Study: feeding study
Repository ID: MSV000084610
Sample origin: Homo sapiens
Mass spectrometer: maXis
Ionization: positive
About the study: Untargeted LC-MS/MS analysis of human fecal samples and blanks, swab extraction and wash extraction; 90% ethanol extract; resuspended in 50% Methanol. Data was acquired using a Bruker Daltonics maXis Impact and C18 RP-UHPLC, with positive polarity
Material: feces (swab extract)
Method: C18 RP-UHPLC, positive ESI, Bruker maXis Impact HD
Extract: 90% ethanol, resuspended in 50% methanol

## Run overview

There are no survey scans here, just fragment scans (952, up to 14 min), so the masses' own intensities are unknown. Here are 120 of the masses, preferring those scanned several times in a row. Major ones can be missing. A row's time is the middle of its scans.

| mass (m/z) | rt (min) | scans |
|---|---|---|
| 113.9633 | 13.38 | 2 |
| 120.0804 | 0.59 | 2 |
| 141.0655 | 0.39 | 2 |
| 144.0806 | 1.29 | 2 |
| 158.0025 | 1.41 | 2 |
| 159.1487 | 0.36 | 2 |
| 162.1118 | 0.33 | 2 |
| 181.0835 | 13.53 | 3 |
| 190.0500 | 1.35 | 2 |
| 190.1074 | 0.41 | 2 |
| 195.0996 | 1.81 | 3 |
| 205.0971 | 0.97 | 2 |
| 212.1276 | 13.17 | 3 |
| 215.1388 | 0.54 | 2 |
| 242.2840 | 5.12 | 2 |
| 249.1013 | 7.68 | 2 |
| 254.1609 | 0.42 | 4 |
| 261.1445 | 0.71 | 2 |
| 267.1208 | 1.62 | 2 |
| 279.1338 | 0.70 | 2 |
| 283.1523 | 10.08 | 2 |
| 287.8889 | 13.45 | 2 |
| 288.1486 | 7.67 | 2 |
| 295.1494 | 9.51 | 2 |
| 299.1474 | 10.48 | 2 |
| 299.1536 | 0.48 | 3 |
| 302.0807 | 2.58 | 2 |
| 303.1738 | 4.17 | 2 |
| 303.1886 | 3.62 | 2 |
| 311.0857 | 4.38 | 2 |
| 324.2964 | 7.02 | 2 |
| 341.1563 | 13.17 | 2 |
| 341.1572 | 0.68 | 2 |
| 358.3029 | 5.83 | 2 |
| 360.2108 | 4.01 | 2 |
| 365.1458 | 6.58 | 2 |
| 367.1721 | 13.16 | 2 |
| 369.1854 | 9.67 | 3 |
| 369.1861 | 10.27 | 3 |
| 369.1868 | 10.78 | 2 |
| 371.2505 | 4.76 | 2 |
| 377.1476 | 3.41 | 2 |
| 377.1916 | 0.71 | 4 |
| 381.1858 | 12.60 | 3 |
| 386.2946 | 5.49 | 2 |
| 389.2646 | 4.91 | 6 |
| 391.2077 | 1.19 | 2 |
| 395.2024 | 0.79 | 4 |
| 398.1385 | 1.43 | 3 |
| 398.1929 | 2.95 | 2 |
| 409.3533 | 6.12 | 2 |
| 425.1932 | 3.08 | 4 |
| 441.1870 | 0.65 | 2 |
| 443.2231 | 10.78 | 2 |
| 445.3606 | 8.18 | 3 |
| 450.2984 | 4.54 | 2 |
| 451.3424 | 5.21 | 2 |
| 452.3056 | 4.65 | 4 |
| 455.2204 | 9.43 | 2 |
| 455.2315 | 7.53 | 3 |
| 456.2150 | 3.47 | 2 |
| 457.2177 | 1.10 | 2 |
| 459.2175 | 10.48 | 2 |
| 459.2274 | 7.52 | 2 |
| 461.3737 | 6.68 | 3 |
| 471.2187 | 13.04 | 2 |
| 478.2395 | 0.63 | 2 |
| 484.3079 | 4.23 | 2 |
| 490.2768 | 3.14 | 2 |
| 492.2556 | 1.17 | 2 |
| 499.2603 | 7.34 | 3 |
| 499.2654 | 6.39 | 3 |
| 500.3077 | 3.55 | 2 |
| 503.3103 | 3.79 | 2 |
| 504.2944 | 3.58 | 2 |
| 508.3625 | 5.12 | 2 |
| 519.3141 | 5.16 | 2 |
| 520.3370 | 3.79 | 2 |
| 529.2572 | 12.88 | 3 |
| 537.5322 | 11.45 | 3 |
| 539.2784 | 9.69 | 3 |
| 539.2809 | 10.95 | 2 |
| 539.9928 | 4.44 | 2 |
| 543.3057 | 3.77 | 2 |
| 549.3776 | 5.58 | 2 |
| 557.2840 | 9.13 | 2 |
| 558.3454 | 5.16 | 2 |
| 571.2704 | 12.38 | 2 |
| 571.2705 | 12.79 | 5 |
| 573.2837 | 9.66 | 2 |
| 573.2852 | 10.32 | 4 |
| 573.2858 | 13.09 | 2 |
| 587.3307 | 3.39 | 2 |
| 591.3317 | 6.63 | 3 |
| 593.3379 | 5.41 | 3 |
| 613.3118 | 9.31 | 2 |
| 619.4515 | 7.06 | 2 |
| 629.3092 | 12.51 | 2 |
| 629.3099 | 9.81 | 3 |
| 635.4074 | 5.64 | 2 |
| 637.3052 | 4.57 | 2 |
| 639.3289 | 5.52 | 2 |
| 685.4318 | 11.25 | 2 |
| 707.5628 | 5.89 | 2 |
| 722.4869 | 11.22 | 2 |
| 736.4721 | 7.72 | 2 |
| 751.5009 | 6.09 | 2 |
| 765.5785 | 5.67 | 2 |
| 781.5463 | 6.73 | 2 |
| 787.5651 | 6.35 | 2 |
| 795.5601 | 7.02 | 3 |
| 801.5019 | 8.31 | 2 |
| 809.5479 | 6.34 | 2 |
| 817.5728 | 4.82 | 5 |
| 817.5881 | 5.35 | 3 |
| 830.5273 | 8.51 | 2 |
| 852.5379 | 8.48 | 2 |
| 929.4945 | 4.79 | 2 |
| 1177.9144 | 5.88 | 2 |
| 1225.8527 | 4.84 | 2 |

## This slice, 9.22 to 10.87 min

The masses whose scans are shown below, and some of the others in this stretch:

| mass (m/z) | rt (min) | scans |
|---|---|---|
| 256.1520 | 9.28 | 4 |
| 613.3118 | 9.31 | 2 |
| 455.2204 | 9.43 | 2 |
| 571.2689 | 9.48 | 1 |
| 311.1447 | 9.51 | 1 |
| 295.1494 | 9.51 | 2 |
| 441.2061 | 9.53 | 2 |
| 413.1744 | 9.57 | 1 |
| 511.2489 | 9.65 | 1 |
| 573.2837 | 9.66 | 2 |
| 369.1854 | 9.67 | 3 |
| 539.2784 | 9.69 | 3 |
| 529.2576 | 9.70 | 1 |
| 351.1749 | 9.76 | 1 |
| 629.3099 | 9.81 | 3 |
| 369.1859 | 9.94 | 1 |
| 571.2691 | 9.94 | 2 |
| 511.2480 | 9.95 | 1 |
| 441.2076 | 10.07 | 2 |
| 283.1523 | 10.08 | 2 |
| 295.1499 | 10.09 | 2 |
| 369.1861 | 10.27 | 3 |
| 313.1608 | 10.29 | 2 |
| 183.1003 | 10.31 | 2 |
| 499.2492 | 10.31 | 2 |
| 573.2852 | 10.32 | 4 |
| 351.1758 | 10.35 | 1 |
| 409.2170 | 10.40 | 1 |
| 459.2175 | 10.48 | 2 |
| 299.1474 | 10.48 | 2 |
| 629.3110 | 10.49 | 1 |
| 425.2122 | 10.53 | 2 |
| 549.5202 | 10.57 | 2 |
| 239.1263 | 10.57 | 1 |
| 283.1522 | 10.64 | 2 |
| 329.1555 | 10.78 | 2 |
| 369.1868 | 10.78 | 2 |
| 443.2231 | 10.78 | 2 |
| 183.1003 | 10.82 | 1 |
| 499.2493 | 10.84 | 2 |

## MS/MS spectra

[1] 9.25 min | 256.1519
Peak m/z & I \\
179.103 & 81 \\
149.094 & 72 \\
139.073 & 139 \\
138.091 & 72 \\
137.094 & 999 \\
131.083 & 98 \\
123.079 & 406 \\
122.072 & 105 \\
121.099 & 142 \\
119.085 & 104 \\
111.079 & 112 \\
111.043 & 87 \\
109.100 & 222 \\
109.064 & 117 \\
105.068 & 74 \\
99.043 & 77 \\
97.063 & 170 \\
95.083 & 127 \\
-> Ion formula C13H22NO4+; adduct and structure open. Confidence 0.97.
Fragment ions: 97.063: C6H9O+ | 99.043: C5H7O2+ | 105.068: C8H9+ | 109.064: C7H9O+ | 109.100: C8H13+ | 111.043: C6H7O2+ | 111.079: C7H11O+ | 119.085: C9H11+ | 121.099: C9H13+ | 138.091: C8H12NO+

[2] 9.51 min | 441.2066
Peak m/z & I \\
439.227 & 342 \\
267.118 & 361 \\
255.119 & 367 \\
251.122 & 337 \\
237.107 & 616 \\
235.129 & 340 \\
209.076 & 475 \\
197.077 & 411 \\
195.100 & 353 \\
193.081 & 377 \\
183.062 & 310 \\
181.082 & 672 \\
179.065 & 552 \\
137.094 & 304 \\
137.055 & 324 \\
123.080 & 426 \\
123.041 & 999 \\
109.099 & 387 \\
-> Ion C20H34NaO9+, likely [M+Na]+ of C20H34O9; structure open. A better scan would help confirm this. Confidence 0.71.
Fragment ions: 123.041: C5H8NaO2+ | 137.055: C6H10NaO2+ | 137.094: C7H14NaO+ | 181.082: C8H14NaO3+ | 183.062: C7H12NaO4+ | 193.081: C9H14NaO3+ | 197.077: C8H14NaO4+ | 209.076: C9H14NaO4+ | 235.129: C12H20NaO3+ | 237.107: C11H18NaO4+ | 255.119: C11H20NaO5+ | 267.118: C12H20NaO5+

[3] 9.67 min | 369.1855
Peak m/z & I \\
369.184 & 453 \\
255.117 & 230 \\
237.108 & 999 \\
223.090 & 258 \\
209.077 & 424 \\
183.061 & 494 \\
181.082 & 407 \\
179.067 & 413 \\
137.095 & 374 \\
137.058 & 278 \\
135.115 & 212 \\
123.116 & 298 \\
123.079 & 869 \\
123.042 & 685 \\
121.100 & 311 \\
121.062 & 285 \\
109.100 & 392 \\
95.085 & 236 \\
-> Best ion formula, uncertain: C17H30NaO7+. A better scan would help confirm this. Confidence 0.52.
Fragment ions: 121.062: C6H10NaO+ | 123.042: C5H8NaO2+ | 137.058: C6H10NaO2+ | 179.067: C8H12NaO3+ | 181.082: C8H14NaO3+ | 183.061: C7H12NaO4+ | 209.077: C9H14NaO4+ | 237.108: C11H18NaO4+ | 369.184: C17H30NaO7+ precursor

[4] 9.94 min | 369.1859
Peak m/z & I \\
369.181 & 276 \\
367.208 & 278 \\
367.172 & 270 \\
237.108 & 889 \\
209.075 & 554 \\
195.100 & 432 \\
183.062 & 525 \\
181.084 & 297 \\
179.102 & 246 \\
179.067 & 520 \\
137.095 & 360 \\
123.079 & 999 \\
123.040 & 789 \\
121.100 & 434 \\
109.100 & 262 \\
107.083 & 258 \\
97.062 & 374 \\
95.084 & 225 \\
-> Ion C17H30NaO7+, likely [M+Na]+ of C17H30O7; structure open. Confidence 0.77.
Fragment ions: 97.062: C4H10NaO+ | 123.040: C5H8NaO2+ | 179.067: C8H12NaO3+ | 179.102: C9H16NaO2+ | 183.062: C7H12NaO4+ | 237.108: C11H18NaO4+

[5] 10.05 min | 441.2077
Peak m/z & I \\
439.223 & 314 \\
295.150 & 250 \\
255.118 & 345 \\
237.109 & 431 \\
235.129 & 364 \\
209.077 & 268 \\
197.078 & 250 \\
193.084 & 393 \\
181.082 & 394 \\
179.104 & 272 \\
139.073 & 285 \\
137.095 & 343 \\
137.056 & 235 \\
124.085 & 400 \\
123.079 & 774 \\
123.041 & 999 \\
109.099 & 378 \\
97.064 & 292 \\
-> Best ion formula, uncertain: C20H34NaO9+. A better scan would help confirm this. Confidence 0.75.
Fragment ions: 123.041: C5H8NaO2+ | 137.056: C6H10NaO2+ | 139.073: C6H12NaO2+ | 181.082: C8H14NaO3+ | 197.078: C8H14NaO4+ | 209.077: C9H14NaO4+ | 235.129: C12H20NaO3+ | 255.118: C11H20NaO5+ | 295.150: C14H24NaO5+

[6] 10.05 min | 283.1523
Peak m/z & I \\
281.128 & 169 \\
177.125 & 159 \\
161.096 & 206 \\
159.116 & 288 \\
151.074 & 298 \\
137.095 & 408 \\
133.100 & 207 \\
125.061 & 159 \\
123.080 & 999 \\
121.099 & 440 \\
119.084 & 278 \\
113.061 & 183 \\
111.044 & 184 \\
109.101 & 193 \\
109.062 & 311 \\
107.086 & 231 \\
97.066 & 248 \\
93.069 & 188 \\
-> Likely artemisinin, CC1CCC2C(C)C(=O)OC3OC4(C)CCC1C32OO4 (C15H22O5, [M+H]+). Confidence 0.72.
Chance of each structure for C15H22O5 [M+H]+: artemisinin, CC1CCC2C(C)C(=O)OC3OC4(C)CCC1C32OO4: 0.72 | CC1CCC2CC(=O)OC3(C)OC4(C)CCC1C23OO4: 0.05 | CC1CCC23OOC(C)(O2)C2OC3(C1)C(C)C(=O)C2C: 0.04 | CC1COC2OC3(C)CCC4C(C)C(=O)CC1C24OO3: 0.03 | not listed: 0.16
Fragment ions: 93.069: C7H9+ | 97.066: C6H9O+ | 107.086: C8H11+ | 109.101: C8H13+ | 111.044: C6H7O2+ | 113.061: C6H9O2+ | 119.084: C9H11+ | 121.099: C9H13+ | 125.061: C7H9O2+ | 133.100: C10H13+ | 137.095: C9H13O+ | 151.074: C9H11O2+ | 159.116: C12H15+ | 161.096: C11H13O+ | 177.125: C12H17O+

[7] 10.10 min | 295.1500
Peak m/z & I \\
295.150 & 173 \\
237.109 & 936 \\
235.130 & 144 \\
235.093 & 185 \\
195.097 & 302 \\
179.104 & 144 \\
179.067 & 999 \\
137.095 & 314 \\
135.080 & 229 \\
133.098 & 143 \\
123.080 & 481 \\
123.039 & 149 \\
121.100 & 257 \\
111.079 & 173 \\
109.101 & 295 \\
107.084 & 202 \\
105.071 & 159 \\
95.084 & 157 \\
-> Best ion formula, uncertain: C14H24NaO5+. A better scan would help confirm this. Confidence 0.53.
Fragment ions: 105.071: C8H9+ | 109.101: C8H13+ | 135.080: C9H11O+ | 179.067: C8H12NaO3+ | 179.104: C9H16NaO2+ | 235.093: C11H16NaO4+ | 235.130: C12H20NaO3+ | 237.109: C11H18NaO4+ | 295.150: C14H24NaO5+ precursor

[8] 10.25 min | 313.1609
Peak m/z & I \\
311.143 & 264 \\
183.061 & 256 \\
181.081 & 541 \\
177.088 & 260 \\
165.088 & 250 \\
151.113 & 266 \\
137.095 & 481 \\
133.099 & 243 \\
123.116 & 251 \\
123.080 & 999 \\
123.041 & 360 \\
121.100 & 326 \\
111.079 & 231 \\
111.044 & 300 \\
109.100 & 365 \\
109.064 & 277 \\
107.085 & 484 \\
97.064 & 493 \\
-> Best ion formula, uncertain: C14H26NaO6+. The call may need more than this one scan. Confidence 0.51.
Fragment ions: 111.044: C6H7O2+ | 123.041: C5H8NaO2+ | 123.116: C9H15+ | 151.113: C10H15O+ | 165.088: C8H14NaO2+ | 177.088: C9H14NaO2+ | 183.061: C7H12NaO4+

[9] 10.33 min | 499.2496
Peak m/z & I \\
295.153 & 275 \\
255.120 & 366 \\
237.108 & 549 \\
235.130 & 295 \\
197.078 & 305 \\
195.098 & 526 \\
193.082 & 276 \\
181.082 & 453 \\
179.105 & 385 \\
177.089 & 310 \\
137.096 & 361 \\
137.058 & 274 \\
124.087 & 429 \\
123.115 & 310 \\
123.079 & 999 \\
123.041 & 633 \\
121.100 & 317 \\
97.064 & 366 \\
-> Best ion formula, uncertain: C23H40NaO10+. Confidence 0.56.
Fragment ions: 123.041: C5H8NaO2+ | 137.096: C9H13O+ | 181.082: C8H14NaO3+ | 193.082: C9H14NaO3+ | 195.098: C9H16NaO3+ | 237.108: C11H18NaO4+

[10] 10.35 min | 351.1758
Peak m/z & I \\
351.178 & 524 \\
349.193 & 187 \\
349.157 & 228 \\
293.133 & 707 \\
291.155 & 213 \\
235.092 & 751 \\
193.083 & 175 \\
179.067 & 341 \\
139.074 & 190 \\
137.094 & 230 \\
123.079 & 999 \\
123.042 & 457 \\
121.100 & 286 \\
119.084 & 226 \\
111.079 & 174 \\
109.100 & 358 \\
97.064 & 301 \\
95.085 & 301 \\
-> Best ion formula, uncertain: C17H28NaO6+. Confidence 0.72.
Fragment ions: 95.085: C7H11+ | 123.042: C5H8NaO2+ | 137.094: C7H14NaO+ | 179.067: C8H12NaO3+ | 193.083: C9H14NaO3+ | 235.092: C11H16NaO4+ | 291.155: C15H24NaO4+ | 293.133: C14H22NaO5+ | 351.178: C17H28NaO6+ precursor

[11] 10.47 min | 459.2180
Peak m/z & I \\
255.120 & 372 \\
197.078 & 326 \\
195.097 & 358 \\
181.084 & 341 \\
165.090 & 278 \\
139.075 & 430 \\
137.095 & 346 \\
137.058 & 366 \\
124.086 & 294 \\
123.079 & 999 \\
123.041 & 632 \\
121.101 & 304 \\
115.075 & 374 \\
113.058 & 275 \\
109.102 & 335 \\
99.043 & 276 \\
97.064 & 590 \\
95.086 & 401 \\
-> Best ion formula, uncertain: C20H36NaO10+. This ion alone may not settle the call. Confidence 0.66.
Fragment ions: 95.086: C7H11+ | 97.064: C6H9O+ | 109.102: C8H13+ | 113.058: C4H10NaO2+ | 115.075: C6H11O2+ | 121.101: C9H13+ | 123.041: C5H8NaO2+ | 137.058: C6H10NaO2+ | 195.097: C9H16NaO3+ | 197.078: C8H14NaO4+

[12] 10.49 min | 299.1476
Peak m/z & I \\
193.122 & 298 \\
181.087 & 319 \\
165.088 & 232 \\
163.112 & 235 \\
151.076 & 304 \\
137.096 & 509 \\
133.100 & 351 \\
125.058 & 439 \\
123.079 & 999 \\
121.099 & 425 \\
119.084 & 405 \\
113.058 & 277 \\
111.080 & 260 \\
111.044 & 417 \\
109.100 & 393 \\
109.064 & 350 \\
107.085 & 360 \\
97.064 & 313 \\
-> Best ion formula, uncertain: C15H23O6+. Confidence 0.75.
Fragment ions: 97.064: C6H9O+ | 107.085: C8H11+ | 109.064: C7H9O+ | 109.100: C8H13+ | 111.044: C6H7O2+ | 111.080: C7H11O+ | 113.058: C6H9O2+ | 119.084: C9H11+ | 121.099: C9H13+ | 125.058: C7H9O2+ | 133.100: C10H13+ | 137.096: C9H13O+ | 151.076: C9H11O2+ | 163.112: C11H15O+ | 181.087: C10H13O3+ | 193.122: C12H17O2+

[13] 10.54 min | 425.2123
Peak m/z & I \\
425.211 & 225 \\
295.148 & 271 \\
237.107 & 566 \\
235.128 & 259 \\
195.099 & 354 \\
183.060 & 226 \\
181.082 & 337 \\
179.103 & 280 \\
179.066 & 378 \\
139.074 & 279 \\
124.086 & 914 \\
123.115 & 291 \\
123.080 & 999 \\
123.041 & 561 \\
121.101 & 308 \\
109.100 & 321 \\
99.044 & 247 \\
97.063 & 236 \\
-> Ion C20H34NaO8+, likely [M+Na]+ of C20H34O8; structure open. A better scan would help confirm this. Confidence 0.79.
Fragment ions: 99.044: C5H7O2+ | 121.101: C9H13+ | 123.041: C5H8NaO2+ | 179.066: C8H12NaO3+ | 179.103: C9H16NaO2+ | 181.082: C8H14NaO3+ | 235.128: C12H20NaO3+ | 237.107: C11H18NaO4+ | 295.148: C14H24NaO5+ | 425.211: C20H34NaO8+ precursor

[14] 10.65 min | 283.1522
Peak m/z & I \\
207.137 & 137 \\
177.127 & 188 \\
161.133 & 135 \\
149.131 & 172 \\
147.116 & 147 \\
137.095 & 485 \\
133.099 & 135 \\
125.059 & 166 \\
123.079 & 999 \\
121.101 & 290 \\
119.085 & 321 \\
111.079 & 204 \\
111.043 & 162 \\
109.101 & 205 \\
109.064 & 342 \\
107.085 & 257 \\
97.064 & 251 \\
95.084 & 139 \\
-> Likely artemisinin, CC1CCC2C(C)C(=O)OC3OC4(C)CCC1C32OO4 (C15H22O5, [M+H]+). Confidence 0.71.
Chance of each structure for C15H22O5 [M+H]+: artemisinin, CC1CCC2C(C)C(=O)OC3OC4(C)CCC1C32OO4: 0.71 | CC1CCC2CC(=O)OC3(C)OC4(C)CCC1C23OO4: 0.05 | CC1CCC23OOC(C)(O2)C2OC3(C1)C(C)C(=O)C2C: 0.04 | CC1COC2OC3(C)CCC4C(C)C(=O)CC1C24OO3: 0.03 | not listed: 0.17
Fragment ions: 95.084: C7H11+ | 97.064: C6H9O+ | 107.085: C8H11+ | 109.064: C7H9O+ | 109.101: C8H13+ | 111.043: C6H7O2+ | 111.079: C7H11O+ | 119.085: C9H11+ | 121.101: C9H13+ | 125.059: C7H9O2+ | 133.099: C10H13+ | 137.095: C9H13O+ | 147.116: C11H15+ | 149.131: C11H17+ | 161.133: C12H17+ | 177.127: C12H17O+ | 207.137: C13H19O2+

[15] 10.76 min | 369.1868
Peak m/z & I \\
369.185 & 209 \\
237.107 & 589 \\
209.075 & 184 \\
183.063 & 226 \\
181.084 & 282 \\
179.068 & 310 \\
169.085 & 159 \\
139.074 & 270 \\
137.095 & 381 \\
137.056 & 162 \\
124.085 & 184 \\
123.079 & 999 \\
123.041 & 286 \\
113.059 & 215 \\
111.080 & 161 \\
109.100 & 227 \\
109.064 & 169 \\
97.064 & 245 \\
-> Ion C17H30NaO7+, likely [M+Na]+ of C17H30O7; structure open. A better scan would help confirm this. Confidence 0.73.
Fragment ions: 111.080: C7H11O+ | 123.041: C5H8NaO2+ | 137.056: C6H10NaO2+ | 181.084: C8H14NaO3+ | 183.063: C7H12NaO4+ | 237.107: C11H18NaO4+ | 369.185: C17H30NaO7+ precursor

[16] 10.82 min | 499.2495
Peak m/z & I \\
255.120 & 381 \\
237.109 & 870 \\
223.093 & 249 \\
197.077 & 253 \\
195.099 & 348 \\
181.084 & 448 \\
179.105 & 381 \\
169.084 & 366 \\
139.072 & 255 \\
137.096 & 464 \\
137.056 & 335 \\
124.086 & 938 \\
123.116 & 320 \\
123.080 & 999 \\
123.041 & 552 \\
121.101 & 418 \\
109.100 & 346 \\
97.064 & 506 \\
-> Best ion formula, uncertain: C23H40NaO10+. Confidence 0.56.
Fragment ions: 97.064: C6H9O+ | 121.101: C9H13+ | 123.041: C5H8NaO2+ | 137.056: C6H10NaO2+ | 137.096: C9H13O+ | 139.072: C6H12NaO2+ | 181.084: C8H14NaO3+ | 197.077: C8H14NaO4+ | 223.093: C10H16NaO4+ | 237.109: C11H18NaO4+

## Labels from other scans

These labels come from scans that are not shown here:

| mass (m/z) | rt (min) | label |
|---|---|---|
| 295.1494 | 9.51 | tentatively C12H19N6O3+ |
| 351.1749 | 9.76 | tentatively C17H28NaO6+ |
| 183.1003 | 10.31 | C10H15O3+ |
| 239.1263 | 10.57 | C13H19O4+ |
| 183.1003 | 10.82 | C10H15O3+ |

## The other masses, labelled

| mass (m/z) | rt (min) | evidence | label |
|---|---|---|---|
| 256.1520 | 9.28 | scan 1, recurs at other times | C13H22NO4+ (perhaps background, or a peak's tail) |
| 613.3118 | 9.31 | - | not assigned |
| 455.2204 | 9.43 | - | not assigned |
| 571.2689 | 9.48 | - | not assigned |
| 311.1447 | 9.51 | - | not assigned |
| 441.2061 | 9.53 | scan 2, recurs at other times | probably C20H34O9 [M+Na]+ (perhaps background, or a peak's tail) |
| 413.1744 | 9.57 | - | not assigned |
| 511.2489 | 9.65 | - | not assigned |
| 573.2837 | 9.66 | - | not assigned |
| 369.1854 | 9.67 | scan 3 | tentatively C17H30NaO7+ |
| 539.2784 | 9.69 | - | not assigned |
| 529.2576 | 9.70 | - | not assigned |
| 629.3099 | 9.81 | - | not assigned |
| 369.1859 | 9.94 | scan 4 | probably C17H30O7 [M+Na]+ |
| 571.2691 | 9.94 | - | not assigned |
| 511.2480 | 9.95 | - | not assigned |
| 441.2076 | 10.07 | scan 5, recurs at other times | tentatively C20H34NaO9+ (perhaps background, or a peak's tail) |
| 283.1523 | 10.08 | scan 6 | likely artemisinin, C15H22O5 [M+H]+ |
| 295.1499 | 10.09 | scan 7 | tentatively C14H24NaO5+ |
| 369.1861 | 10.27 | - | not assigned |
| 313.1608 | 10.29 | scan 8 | tentatively C14H26NaO6+ |
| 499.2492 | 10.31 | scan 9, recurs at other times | tentatively C23H40NaO10+ (perhaps background, or a peak's tail) |
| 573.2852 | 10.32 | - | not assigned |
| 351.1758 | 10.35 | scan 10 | tentatively C17H28NaO6+ |
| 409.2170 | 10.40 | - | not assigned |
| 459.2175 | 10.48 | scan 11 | tentatively C20H36NaO10+ |
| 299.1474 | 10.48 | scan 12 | tentatively C15H23O6+ |
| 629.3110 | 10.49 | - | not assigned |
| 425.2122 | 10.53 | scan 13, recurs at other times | probably C20H34O8 [M+Na]+ (perhaps background, or a peak's tail) |
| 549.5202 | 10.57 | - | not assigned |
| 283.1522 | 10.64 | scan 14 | likely artemisinin, C15H22O5 [M+H]+ |
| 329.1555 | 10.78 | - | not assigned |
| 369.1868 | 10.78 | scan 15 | probably C17H30O7 [M+Na]+ |
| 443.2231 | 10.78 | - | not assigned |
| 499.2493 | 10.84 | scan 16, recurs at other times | tentatively C23H40NaO10+ (perhaps background, or a peak's tail) |